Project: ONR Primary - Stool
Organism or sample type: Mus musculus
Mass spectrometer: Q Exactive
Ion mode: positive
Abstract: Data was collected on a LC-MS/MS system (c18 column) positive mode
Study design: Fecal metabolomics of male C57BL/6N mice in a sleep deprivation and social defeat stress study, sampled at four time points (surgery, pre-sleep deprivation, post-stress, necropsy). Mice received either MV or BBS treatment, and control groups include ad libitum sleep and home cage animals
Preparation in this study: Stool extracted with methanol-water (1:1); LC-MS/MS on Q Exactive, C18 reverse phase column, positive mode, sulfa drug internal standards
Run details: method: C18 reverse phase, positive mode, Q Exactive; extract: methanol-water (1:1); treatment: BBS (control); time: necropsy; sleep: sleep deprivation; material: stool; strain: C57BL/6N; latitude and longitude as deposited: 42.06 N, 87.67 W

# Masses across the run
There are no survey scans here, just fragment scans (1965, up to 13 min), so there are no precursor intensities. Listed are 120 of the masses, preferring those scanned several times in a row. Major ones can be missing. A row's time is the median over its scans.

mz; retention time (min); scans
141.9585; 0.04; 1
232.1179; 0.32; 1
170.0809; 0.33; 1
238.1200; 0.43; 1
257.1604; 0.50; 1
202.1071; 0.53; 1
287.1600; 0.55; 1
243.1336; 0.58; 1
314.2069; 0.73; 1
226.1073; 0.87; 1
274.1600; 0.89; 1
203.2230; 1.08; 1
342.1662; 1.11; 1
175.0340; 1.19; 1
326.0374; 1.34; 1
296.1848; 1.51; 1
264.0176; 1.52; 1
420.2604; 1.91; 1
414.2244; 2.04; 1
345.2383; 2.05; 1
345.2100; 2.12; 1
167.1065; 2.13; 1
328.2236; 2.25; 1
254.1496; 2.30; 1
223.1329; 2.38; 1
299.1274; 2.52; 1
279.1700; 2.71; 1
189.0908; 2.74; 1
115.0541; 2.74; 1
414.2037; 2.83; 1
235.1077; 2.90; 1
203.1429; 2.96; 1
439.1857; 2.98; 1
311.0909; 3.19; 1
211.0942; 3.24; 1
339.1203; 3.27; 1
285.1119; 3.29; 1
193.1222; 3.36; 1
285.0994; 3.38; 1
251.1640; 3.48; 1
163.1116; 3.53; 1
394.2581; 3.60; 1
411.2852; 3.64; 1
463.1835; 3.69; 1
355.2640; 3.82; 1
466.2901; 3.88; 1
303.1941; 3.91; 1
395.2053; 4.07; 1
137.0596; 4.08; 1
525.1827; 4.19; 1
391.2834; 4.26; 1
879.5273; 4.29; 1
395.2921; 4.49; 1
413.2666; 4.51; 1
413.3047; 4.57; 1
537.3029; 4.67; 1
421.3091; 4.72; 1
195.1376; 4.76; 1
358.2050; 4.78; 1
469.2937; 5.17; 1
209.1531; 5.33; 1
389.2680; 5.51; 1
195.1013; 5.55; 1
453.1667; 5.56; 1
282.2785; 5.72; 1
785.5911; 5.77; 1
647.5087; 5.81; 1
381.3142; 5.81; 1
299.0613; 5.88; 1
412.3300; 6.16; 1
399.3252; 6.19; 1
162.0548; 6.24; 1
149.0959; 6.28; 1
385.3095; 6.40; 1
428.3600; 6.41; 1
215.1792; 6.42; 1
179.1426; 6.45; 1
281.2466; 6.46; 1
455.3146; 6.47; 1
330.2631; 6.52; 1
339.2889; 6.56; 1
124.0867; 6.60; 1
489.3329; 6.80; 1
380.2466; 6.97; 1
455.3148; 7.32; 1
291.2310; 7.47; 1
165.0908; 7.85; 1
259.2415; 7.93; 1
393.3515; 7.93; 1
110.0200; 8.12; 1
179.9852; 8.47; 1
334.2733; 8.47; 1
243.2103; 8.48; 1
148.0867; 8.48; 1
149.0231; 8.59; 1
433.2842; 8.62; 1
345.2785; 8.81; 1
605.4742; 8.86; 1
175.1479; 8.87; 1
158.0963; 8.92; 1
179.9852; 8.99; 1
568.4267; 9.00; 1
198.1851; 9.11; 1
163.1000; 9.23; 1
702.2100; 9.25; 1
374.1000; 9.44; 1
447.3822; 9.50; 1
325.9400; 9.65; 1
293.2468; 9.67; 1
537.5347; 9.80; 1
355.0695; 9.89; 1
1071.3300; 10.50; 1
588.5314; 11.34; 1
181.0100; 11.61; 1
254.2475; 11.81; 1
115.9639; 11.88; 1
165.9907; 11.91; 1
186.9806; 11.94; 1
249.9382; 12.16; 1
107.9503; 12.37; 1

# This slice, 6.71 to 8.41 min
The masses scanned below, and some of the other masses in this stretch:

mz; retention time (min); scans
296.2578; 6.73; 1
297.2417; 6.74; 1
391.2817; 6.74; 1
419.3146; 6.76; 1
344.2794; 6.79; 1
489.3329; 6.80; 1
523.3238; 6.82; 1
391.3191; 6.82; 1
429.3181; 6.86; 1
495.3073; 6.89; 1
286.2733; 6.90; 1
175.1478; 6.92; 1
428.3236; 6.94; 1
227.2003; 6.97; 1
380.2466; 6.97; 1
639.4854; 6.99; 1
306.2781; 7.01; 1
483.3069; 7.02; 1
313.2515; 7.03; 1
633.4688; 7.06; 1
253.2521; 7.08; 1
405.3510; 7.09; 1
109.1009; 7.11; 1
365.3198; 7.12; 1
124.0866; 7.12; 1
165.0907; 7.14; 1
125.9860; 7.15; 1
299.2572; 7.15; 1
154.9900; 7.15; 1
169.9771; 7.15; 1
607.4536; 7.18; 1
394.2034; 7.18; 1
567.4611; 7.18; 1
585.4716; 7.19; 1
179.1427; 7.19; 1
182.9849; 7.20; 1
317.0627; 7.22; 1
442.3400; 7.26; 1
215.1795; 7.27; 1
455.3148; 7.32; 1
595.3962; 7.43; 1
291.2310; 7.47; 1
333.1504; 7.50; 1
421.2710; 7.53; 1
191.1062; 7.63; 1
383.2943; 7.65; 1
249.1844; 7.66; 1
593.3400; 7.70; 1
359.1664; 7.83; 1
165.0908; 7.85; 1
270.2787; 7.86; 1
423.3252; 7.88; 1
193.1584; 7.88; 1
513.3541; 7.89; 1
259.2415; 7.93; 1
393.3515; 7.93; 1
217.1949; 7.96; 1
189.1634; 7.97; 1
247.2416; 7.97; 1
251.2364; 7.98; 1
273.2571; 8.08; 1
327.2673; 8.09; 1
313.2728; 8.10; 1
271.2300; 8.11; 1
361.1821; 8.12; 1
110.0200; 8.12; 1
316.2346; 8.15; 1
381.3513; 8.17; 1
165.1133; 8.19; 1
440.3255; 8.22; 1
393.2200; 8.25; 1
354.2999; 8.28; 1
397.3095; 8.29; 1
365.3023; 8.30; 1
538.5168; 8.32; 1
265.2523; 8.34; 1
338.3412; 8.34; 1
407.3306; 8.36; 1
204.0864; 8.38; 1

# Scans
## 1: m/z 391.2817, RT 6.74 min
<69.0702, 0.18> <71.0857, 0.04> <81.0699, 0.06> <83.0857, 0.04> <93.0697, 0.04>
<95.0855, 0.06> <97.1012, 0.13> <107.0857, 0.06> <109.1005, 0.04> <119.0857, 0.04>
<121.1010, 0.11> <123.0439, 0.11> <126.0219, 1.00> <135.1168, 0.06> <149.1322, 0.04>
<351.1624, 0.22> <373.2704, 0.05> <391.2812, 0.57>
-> Small ions: 135.1168 C10H15+, 123.0439 C7H7O2+, 121.1010 C9H13+, 107.0857 C8H11+, 97.1012 C7H13+, 95.0855 C7H11+, 81.0699 C6H9+, 69.0702 C5H9+. Formula: undetermined. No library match.

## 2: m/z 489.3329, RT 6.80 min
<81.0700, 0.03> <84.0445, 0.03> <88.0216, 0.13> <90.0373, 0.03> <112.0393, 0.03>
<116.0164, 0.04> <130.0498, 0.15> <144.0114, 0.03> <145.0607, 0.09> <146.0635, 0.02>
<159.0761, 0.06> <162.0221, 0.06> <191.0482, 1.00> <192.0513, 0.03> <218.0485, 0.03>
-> Small ions: 159.0761 C6H11N2O3+, 145.0607 C5H9N2O3+, 130.0498 C5H8NO3+. Formula: undetermined. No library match.

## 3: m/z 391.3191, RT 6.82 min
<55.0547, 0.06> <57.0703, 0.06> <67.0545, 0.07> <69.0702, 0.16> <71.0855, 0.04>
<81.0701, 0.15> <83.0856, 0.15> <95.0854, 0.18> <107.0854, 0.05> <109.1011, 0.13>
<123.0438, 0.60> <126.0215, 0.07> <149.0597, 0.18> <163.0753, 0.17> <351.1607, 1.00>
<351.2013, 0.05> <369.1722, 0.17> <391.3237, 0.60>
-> Small ions: 123.0438 C7H7O2+, 109.1011 C8H13+, 95.0854 C7H11+, 83.0856 C6H11+, 81.0701 C6H9+, 69.0702 C5H9+, 67.0545 C5H7+, 57.0703 C4H9+, 55.0547 C4H7+. Formula: undetermined. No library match.

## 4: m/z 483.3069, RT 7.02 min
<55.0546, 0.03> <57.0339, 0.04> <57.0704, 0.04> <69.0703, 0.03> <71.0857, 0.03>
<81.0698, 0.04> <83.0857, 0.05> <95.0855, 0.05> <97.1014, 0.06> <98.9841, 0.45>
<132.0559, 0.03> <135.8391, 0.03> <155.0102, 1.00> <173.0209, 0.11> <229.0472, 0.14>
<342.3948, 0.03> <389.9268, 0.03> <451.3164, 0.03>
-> Tentatively the lipid LPG O-17:1 (C23H47O8P, [M+H]+). Estimated probability 0.54.
Fragment ions:
- 229.0472 C6H14O7P+
- 173.0209 C3H10O6P+
- 155.0102 C3H8O5P+
- 98.9841 H4O4P+
- 97.1014 C7H13+
- 95.0855 C7H11+
- 83.0857 C6H11+
- 57.0704 C4H9+
- 57.0339 C3H5O+

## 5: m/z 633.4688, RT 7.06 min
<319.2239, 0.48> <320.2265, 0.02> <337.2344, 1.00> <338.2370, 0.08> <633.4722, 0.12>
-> Likely formula C36H66O7 ([M+Na]+, ion C36H66NaO7+). Estimated probability 0.70.
Chance of each structure for C36H66O7 [M+Na]+:
- CCCCCC=CCC(O)C(O)CCCCCCCC(=O)OC(CCCCCCCC(=O)O)C(O)CC=CCCCCC (in silico) 6%
- CCCCCC=CCC(O)C(O)CCCCCCCC(=O)OC(CC=CCCCCC)C(O)CCCCCCCC(=O)O (in silico) 3%
- CCCCCCC(O)CC=CCCCCCCC(O)C(=O)OC(CCCCCCC=CCC(O)CCCCCC)C(=O)O (in silico) 3%
- something else 88%
Fragment ions:
- 633.4722 C36H66NaO7+ precursor
- 337.2344 C18H34NaO4+
- 319.2239 C18H32NaO3+

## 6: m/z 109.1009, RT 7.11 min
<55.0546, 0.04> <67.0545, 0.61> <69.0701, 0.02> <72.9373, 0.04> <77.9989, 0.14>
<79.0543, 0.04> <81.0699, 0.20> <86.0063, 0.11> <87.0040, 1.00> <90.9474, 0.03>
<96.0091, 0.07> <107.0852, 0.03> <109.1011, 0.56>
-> Composition C8H13+; not identified further.

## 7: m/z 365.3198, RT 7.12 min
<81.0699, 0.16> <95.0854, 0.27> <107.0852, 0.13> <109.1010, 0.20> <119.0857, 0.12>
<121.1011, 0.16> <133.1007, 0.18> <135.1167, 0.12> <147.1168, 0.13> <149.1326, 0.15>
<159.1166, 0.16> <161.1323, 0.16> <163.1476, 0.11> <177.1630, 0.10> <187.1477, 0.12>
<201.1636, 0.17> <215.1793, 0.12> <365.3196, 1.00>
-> Best ion formula, uncertain: C27H41+. Estimated probability 0.88.
Fragment ions:
- 365.3196 C27H41+ precursor
- 215.1793 C16H23+ (loss of C11H18)
- 201.1636 C15H21+ (loss of C12H20)
- 187.1477 C14H19+ (loss of C13H22)
- 177.1630 C13H21+ (loss of C14H20)
- 163.1476 C12H19+
- 161.1323 C12H17+
- 159.1166 C12H15+
- 149.1326 C11H17+
- 147.1168 C11H15+
- 135.1167 C10H15+
- 133.1007 C10H13+
- 121.1011 C9H13+
- 119.0857 C9H11+
- 109.1010 C8H13+
- 107.0852 C8H11+
- 95.0854 C7H11+
- 81.0699 C6H9+

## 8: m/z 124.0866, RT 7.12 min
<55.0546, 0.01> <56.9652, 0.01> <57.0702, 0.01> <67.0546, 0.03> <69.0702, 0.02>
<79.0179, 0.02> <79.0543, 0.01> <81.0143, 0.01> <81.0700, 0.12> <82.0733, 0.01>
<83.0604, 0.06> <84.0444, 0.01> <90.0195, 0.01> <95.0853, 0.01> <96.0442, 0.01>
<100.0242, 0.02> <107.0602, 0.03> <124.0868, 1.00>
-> Composition C6H10N3+; not identified further.

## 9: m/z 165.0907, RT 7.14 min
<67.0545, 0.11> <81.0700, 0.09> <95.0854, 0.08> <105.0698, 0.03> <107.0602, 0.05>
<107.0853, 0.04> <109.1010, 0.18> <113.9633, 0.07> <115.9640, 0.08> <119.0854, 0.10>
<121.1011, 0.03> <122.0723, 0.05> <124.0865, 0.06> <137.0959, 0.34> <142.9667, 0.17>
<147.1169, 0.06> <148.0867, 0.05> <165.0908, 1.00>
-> [M+H]+ of C10H12O2; best candidate, uncertain: Duroquinone, CC1=C(C)C(=O)C(C)=C(C)C1=O. Estimated probability 0.59.
Chance of each structure for C10H12O2 [M+H]+:
- Duroquinone, CC1=C(C)C(=O)C(C)=C(C)C1=O 59%
- CC1=C2CCC(C)C=C2OC1=O 4%
- something else 37%
Fragment ions:
- 165.0908 C10H13O2+ precursor
- 137.0959 C9H13O+ (loss of CO)
- 122.0723 C8H10O+•
- 121.1011 C9H13+ (loss of CO2)
- 119.0854 C9H11+ (loss of CH2O2)
- 109.1010 C8H13+ (loss of C2O2)
- 107.0853 C8H11+ (loss of C2H2O2)
- 105.0698 C8H9+ (loss of C2H4O2)
- 95.0854 C7H11+ (loss of C3H2O2)
- 81.0700 C6H9+ (loss of C4H4O2)
- 67.0545 C5H7+ (loss of C5H6O2)

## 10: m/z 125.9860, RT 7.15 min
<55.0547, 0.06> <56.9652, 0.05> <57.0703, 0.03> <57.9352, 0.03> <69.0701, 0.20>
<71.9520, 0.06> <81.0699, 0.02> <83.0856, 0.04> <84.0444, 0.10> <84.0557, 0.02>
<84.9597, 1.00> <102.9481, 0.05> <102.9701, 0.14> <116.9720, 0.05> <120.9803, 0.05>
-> Reads as calcium adduct ion (CaC3H4NO2+). Estimated probability 0.65.

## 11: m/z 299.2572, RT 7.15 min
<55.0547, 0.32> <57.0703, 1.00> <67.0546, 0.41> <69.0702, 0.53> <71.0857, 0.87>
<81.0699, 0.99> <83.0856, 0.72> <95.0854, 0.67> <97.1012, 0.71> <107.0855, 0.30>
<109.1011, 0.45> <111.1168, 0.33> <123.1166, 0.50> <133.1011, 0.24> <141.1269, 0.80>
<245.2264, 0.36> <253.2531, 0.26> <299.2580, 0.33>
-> Likely formula C18H34O3 ([M+H]+, ion C18H35O3+). Estimated probability 0.83. Likely class: Fatty Acyls.
Fragment ions:
- 299.2580 C18H35O3+ precursor
- 253.2531 C17H33O+ (loss of CH2O2)
- 245.2264 C18H29+ (loss of 3 H2O)
- 141.1269 C9H17O+ (loss of C9H18O2)
- 133.1011 C10H13+
- 123.1166 C9H15+ (loss of C9H20O3)
- 111.1168 C8H15+ (loss of C10H20O3)
- 109.1011 C8H13+ (loss of C10H22O3)
- 107.0855 C8H11+
- 97.1012 C7H13+
- 95.0854 C7H11+
- 83.0856 C6H11+
- 81.0699 C6H9+
- 71.0857 C5H11+
- 69.0702 C5H9+
- 67.0546 C5H7+
- 57.0703 C4H9+
- 55.0547 C4H7+

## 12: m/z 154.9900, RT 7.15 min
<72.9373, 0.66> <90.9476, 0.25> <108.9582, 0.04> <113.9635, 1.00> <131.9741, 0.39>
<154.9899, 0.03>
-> Reads as inorganic or metal-containing ion. Estimated probability 0.80.

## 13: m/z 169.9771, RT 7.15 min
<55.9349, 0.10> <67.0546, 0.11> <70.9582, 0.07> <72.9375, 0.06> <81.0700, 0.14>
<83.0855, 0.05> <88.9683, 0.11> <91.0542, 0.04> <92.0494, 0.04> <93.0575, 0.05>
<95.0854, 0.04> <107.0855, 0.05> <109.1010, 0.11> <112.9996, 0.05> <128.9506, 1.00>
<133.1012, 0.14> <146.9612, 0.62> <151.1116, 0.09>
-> Reads as iron adduct ion (FeC4H6N2O2+). Estimated probability 0.83.

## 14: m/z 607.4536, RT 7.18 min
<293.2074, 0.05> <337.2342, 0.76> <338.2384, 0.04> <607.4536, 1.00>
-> Best ion formula, uncertain: C34H64NaO7+. A better scan would help confirm this. Estimated probability 0.86.
Fragment ions:
- 607.4536 C34H64NaO7+ precursor
- 337.2342 C18H34NaO4+
- 293.2074 C16H30NaO3+

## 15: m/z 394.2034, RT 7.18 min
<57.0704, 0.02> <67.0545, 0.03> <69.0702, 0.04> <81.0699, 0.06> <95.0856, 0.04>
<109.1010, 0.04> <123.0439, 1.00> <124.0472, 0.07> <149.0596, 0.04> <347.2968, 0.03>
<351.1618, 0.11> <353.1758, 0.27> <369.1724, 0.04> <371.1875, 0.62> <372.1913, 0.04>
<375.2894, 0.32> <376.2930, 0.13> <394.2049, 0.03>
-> Small ions: 123.0439 C7H7O2+, 81.0699 C6H9+. Formula: undetermined. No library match.

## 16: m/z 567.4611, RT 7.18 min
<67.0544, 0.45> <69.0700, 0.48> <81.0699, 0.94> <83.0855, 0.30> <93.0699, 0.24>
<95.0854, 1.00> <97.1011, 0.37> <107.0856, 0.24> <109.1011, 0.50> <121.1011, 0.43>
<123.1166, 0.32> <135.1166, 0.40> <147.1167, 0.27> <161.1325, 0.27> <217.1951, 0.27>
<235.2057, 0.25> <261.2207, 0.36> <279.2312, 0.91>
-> Best ion formula, uncertain: C34H63O6+. Estimated probability 0.53.
Fragment ions:
- 279.2312 C18H31O2+
- 261.2207 C18H29O+
- 235.2057 C16H27O+
- 217.1951 C16H25+
- 161.1325 C12H17+
- 147.1167 C11H15+
- 135.1166 C10H15+
- 123.1166 C9H15+
- 121.1011 C9H13+
- 109.1011 C8H13+
- 107.0856 C8H11+
- 97.1011 C7H13+
- 95.0854 C7H11+
- 93.0699 C7H9+
- 83.0855 C6H11+
- 81.0699 C6H9+
- 69.0700 C5H9+
- 67.0544 C5H7+

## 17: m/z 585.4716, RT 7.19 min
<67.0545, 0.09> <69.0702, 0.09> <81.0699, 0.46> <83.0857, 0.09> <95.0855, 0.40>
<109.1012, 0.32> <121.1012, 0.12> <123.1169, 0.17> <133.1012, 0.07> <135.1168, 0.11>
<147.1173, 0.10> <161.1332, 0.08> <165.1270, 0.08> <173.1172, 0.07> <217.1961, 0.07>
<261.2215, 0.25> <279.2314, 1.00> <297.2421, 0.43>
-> Best ion formula, uncertain: C34H65O7+.
Fragment ions:
- 297.2421 C18H33O3+
- 279.2314 C18H31O2+
- 261.2215 C18H29O+
- 173.1172 C9H17O3+
- 165.1270 C11H17O+
- 161.1332 C12H17+
- 147.1173 C11H15+
- 135.1168 C10H15+
- 133.1012 C10H13+
- 123.1169 C9H15+
- 121.1012 C9H13+
- 109.1012 C8H13+
- 95.0855 C7H11+
- 83.0857 C6H11+
- 81.0699 C6H9+
- 69.0702 C5H9+
- 67.0545 C5H7+

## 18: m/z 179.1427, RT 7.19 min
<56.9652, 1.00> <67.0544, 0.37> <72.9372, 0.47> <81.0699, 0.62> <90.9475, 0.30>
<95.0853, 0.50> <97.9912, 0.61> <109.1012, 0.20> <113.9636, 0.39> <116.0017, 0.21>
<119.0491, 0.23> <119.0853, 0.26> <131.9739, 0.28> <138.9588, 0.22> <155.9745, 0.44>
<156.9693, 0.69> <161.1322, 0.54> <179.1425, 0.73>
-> Best ion formula, uncertain: C12H19O+. Much of the strong signal is not assigned to this ion.

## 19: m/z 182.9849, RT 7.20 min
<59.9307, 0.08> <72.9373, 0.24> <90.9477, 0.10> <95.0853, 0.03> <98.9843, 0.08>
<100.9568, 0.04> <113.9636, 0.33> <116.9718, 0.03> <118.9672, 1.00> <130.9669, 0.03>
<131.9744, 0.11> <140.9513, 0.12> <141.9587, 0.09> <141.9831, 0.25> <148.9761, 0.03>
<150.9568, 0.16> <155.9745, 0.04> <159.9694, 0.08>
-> Reads as inorganic or metal-containing ion. Estimated probability 0.80.

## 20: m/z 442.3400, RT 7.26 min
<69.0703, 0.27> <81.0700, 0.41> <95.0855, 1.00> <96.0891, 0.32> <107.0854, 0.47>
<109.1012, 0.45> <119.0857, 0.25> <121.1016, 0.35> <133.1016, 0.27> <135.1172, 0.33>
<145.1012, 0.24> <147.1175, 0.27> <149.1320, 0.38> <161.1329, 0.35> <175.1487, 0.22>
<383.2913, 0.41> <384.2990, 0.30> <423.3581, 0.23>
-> Best ion formula, uncertain: C29H45O3+. What was isolated is the M+1 isotope of that ion. Estimated probability 0.74.

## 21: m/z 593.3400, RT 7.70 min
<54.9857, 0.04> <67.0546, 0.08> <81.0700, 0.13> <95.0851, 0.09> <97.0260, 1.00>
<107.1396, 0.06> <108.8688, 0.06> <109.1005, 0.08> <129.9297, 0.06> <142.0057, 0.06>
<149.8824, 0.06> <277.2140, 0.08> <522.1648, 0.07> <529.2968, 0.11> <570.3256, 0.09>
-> Small ions: 109.1005 C8H13+, 95.0851 C7H11+, 81.0700 C6H9+, 67.0546 C5H7+. Formula: undetermined. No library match.

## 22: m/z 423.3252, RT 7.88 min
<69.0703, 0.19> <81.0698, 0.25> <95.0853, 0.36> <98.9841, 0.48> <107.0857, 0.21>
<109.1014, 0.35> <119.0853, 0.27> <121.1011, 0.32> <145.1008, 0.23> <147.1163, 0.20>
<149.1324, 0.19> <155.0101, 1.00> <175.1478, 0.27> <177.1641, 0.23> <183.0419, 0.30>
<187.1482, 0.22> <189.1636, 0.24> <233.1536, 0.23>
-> Composition C29H43O2+; not identified further. A better scan would help confirm this. Estimated probability 0.97.
Fragment ions:
- 233.1536 C15H21O2+ (loss of C14H22)
- 189.1636 C14H21+
- 187.1482 C14H19+
- 177.1641 C13H21+
- 175.1478 C13H19+
- 149.1324 C11H17+
- 147.1163 C11H15+
- 145.1008 C11H13+
- 121.1011 C9H13+
- 119.0853 C9H11+
- 109.1014 C8H13+
- 107.0857 C8H11+
- 95.0853 C7H11+
- 81.0698 C6H9+
- 69.0703 C5H9+

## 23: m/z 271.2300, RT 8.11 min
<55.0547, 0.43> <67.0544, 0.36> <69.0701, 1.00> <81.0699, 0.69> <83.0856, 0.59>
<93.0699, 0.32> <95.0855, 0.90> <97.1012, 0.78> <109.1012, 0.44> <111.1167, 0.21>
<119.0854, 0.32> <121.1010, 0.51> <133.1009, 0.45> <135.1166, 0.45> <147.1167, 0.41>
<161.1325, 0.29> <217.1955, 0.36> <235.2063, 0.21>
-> Small ions: 69.0701 C5H9+, 67.0544 C5H7+, 55.0547 C4H7+. Formula: undetermined. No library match.

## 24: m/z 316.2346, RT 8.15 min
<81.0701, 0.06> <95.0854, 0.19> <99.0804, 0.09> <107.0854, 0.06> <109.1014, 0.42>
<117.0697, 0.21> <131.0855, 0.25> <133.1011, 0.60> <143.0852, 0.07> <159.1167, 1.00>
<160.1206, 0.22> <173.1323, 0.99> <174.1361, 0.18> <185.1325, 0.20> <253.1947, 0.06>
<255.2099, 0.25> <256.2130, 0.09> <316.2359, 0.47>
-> Likely formula C21H30O2 ([M+H]+, ion C21H31O2+). What was isolated is the M+1 isotope of that ion. Estimated probability 0.76.

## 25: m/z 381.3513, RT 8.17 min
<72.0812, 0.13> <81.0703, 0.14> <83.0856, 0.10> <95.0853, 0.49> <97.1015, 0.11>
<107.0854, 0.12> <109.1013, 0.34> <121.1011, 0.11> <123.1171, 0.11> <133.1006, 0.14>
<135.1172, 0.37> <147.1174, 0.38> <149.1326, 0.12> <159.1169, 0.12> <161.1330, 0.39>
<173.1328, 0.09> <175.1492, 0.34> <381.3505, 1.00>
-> Composition C28H45+; not identified further. Estimated probability 0.99. Likely class: Steroids and steroid derivatives.
Chance of each structure for C28H46O [M+H-H2O]+:
- 24-Methylenecholesterol, C=C(CCC(C)C1CCC2C3CC=C4CC(O)CCC4(C)C3CCC12C)C(C)C 12%
- something else 88%
Fragment ions:
- 381.3505 C28H45+ precursor
- 173.1328 C13H17+
- 161.1330 C12H17+
- 159.1169 C12H15+
- 149.1326 C11H17+
- 147.1174 C11H15+
- 135.1172 C10H15+
- 133.1006 C10H13+
- 123.1171 C9H15+
- 121.1011 C9H13+
- 109.1013 C8H13+
- 107.0854 C8H11+
- 97.1015 C7H13+
- 95.0853 C7H11+
- 83.0856 C6H11+
- 81.0703 C6H9+

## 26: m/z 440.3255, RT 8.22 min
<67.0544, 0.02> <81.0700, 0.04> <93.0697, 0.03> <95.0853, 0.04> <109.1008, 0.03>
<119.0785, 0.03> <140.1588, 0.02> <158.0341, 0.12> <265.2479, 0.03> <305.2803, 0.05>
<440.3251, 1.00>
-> Small ions: 109.1008 C8H13+, 95.0853 C7H11+, 93.0697 C7H9+, 81.0700 C6H9+, 67.0544 C5H7+. Formula: undetermined. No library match.

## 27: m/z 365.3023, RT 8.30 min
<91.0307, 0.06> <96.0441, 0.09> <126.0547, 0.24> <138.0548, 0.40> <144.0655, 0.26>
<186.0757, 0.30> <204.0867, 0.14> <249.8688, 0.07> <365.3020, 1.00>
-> Small ions: 144.0655 C6H10NO3+, 138.0548 C7H8NO2+, 126.0547 C6H8NO2+, 96.0441 C5H6NO+. Formula: undetermined. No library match.

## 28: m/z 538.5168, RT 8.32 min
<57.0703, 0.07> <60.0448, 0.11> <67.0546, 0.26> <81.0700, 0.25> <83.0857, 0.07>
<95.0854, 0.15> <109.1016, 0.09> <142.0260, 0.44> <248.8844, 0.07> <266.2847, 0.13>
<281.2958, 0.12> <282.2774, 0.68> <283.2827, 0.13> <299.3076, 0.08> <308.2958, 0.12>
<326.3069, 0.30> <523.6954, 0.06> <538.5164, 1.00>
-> Small ions: 109.1016 C8H13+, 95.0854 C7H11+, 83.0857 C6H11+, 81.0700 C6H9+, 67.0546 C5H7+, 60.0448 C2H6NO+, 57.0703 C4H9+. Formula: undetermined. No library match.

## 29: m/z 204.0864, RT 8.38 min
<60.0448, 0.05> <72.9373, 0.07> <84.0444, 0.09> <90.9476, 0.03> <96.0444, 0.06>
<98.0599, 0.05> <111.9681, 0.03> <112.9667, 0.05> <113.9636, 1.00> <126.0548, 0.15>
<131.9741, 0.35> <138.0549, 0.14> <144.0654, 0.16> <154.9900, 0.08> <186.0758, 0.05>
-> Composition C8H14NO5+; not identified further. Much of the strong signal is not assigned to this ion.

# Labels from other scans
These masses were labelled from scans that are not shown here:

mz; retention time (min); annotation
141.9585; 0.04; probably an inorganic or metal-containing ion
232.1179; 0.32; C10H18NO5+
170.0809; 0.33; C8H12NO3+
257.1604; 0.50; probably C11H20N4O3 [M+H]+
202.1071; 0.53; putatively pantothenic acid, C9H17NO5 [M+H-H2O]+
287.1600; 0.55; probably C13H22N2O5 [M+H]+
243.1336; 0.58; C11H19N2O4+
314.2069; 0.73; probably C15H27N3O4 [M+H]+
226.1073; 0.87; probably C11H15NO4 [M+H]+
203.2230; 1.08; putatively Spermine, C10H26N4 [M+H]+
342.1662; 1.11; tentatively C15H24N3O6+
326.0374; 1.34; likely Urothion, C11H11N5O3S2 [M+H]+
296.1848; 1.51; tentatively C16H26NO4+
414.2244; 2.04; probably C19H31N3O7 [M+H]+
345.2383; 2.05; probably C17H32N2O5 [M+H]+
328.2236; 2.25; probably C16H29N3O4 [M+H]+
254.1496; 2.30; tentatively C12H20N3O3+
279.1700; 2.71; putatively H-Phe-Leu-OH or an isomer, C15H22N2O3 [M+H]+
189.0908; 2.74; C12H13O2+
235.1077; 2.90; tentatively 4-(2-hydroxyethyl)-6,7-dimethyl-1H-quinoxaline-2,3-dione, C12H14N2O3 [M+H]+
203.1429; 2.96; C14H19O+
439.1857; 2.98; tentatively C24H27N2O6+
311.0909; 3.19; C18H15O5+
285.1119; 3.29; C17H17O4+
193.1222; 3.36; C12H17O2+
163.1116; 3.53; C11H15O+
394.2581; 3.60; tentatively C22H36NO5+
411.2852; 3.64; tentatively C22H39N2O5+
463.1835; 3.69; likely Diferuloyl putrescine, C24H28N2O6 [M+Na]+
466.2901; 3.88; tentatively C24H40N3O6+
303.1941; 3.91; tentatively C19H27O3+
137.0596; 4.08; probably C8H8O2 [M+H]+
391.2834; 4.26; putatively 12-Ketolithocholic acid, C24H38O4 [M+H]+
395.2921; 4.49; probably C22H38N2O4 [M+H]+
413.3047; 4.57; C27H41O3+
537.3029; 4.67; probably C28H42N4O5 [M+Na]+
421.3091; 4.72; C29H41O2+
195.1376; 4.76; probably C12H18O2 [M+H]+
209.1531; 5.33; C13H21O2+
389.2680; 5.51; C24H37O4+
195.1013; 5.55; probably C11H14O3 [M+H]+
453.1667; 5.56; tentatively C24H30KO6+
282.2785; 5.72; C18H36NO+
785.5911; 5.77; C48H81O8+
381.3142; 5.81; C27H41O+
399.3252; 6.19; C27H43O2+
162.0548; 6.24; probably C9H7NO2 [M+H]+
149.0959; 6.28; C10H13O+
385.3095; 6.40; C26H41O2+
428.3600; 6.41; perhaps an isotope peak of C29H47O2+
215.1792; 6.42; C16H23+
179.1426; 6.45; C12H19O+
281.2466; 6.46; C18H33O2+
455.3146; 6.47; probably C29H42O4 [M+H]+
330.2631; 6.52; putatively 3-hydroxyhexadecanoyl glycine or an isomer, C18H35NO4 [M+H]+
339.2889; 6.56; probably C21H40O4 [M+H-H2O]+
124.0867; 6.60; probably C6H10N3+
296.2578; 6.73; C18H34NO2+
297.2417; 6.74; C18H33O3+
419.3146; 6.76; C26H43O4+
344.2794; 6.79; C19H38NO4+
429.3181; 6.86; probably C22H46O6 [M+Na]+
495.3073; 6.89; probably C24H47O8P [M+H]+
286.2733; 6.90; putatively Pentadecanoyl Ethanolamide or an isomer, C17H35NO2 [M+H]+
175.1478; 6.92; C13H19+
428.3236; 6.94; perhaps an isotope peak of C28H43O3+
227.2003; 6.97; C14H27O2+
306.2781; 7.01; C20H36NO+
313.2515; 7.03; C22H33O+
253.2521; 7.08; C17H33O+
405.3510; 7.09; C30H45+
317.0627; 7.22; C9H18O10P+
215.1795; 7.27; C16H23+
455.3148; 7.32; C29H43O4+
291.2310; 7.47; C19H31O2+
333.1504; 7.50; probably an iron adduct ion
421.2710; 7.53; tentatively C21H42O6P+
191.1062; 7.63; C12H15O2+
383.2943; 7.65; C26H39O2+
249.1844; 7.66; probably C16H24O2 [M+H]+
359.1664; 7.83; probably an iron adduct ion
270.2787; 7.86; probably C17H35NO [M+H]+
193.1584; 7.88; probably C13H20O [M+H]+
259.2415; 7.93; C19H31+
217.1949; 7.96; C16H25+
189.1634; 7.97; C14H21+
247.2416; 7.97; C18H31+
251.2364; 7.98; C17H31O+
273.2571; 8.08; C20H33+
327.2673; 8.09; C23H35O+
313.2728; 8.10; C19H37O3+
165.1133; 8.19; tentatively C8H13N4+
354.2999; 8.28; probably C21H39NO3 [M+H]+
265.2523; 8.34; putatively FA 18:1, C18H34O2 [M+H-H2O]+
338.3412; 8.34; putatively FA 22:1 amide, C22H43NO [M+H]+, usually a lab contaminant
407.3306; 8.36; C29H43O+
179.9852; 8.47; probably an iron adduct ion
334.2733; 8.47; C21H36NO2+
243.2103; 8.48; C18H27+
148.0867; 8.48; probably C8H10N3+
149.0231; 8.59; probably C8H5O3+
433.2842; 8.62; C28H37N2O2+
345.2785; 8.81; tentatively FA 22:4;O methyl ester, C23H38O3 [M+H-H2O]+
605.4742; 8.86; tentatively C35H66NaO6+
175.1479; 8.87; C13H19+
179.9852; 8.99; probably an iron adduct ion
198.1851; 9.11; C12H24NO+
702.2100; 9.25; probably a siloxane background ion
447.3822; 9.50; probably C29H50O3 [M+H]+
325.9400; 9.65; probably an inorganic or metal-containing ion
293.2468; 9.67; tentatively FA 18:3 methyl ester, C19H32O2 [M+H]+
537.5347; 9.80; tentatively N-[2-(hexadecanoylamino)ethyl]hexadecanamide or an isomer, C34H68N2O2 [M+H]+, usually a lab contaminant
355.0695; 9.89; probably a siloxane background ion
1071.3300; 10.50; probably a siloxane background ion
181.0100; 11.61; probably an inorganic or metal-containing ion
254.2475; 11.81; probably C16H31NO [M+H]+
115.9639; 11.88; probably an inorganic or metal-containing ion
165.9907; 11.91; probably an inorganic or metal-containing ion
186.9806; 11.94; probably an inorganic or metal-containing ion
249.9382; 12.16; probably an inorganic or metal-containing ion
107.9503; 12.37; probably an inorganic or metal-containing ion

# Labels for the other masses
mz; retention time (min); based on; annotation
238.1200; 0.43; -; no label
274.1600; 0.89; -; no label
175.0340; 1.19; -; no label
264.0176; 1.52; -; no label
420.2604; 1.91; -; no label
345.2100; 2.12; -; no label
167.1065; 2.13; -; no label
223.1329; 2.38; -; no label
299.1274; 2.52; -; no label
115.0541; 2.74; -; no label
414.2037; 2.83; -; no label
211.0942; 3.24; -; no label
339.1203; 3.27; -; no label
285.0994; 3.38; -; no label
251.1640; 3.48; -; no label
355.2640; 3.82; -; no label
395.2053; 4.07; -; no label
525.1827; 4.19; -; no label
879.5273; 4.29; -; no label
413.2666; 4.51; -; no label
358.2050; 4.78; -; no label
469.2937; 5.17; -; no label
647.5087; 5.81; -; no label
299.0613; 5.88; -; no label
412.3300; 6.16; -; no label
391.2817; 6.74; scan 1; no label
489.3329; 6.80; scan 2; no label
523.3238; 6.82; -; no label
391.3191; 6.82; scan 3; no label
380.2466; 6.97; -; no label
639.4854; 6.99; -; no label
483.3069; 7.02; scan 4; tentatively LPG O-17:1, C23H47O8P [M+H]+
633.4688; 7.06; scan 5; probably C36H66O7 [M+Na]+
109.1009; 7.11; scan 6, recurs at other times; probably C8H13+ (perhaps background, or a peak's tail)
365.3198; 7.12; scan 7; tentatively C27H41+
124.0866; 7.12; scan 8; probably C6H10N3+
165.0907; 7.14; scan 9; tentatively Duroquinone, C10H12O2 [M+H]+
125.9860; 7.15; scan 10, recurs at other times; probably a calcium adduct ion (perhaps background, or a peak's tail)
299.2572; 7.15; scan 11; probably C18H34O3 [M+H]+
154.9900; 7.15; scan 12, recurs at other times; probably an inorganic or metal-containing ion (perhaps background, or a peak's tail)
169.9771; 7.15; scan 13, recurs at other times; probably an iron adduct ion (perhaps background, or a peak's tail)
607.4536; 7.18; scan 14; tentatively C34H64NaO7+
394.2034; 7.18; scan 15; no label
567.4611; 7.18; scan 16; tentatively C34H63O6+
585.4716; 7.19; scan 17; tentatively C34H65O7+
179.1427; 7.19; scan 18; tentatively C12H19O+ (the spectrum may be mixed)
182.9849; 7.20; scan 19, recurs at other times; probably an inorganic or metal-containing ion (perhaps background, or a peak's tail)
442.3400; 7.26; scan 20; perhaps an isotope peak of C29H45O3+
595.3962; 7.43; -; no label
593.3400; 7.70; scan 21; no label
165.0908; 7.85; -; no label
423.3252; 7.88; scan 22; probably C29H43O2+
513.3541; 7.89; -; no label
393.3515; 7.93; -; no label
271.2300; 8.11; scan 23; no label
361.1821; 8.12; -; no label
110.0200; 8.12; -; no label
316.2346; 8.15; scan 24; perhaps an isotope peak of C21H31O2+
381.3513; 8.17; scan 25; C28H45+
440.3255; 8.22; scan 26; no label
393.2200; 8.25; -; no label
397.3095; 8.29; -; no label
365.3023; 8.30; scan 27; no label
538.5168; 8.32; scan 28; no label
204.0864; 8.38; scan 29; probably C8H14NO5+ (the spectrum may be mixed)
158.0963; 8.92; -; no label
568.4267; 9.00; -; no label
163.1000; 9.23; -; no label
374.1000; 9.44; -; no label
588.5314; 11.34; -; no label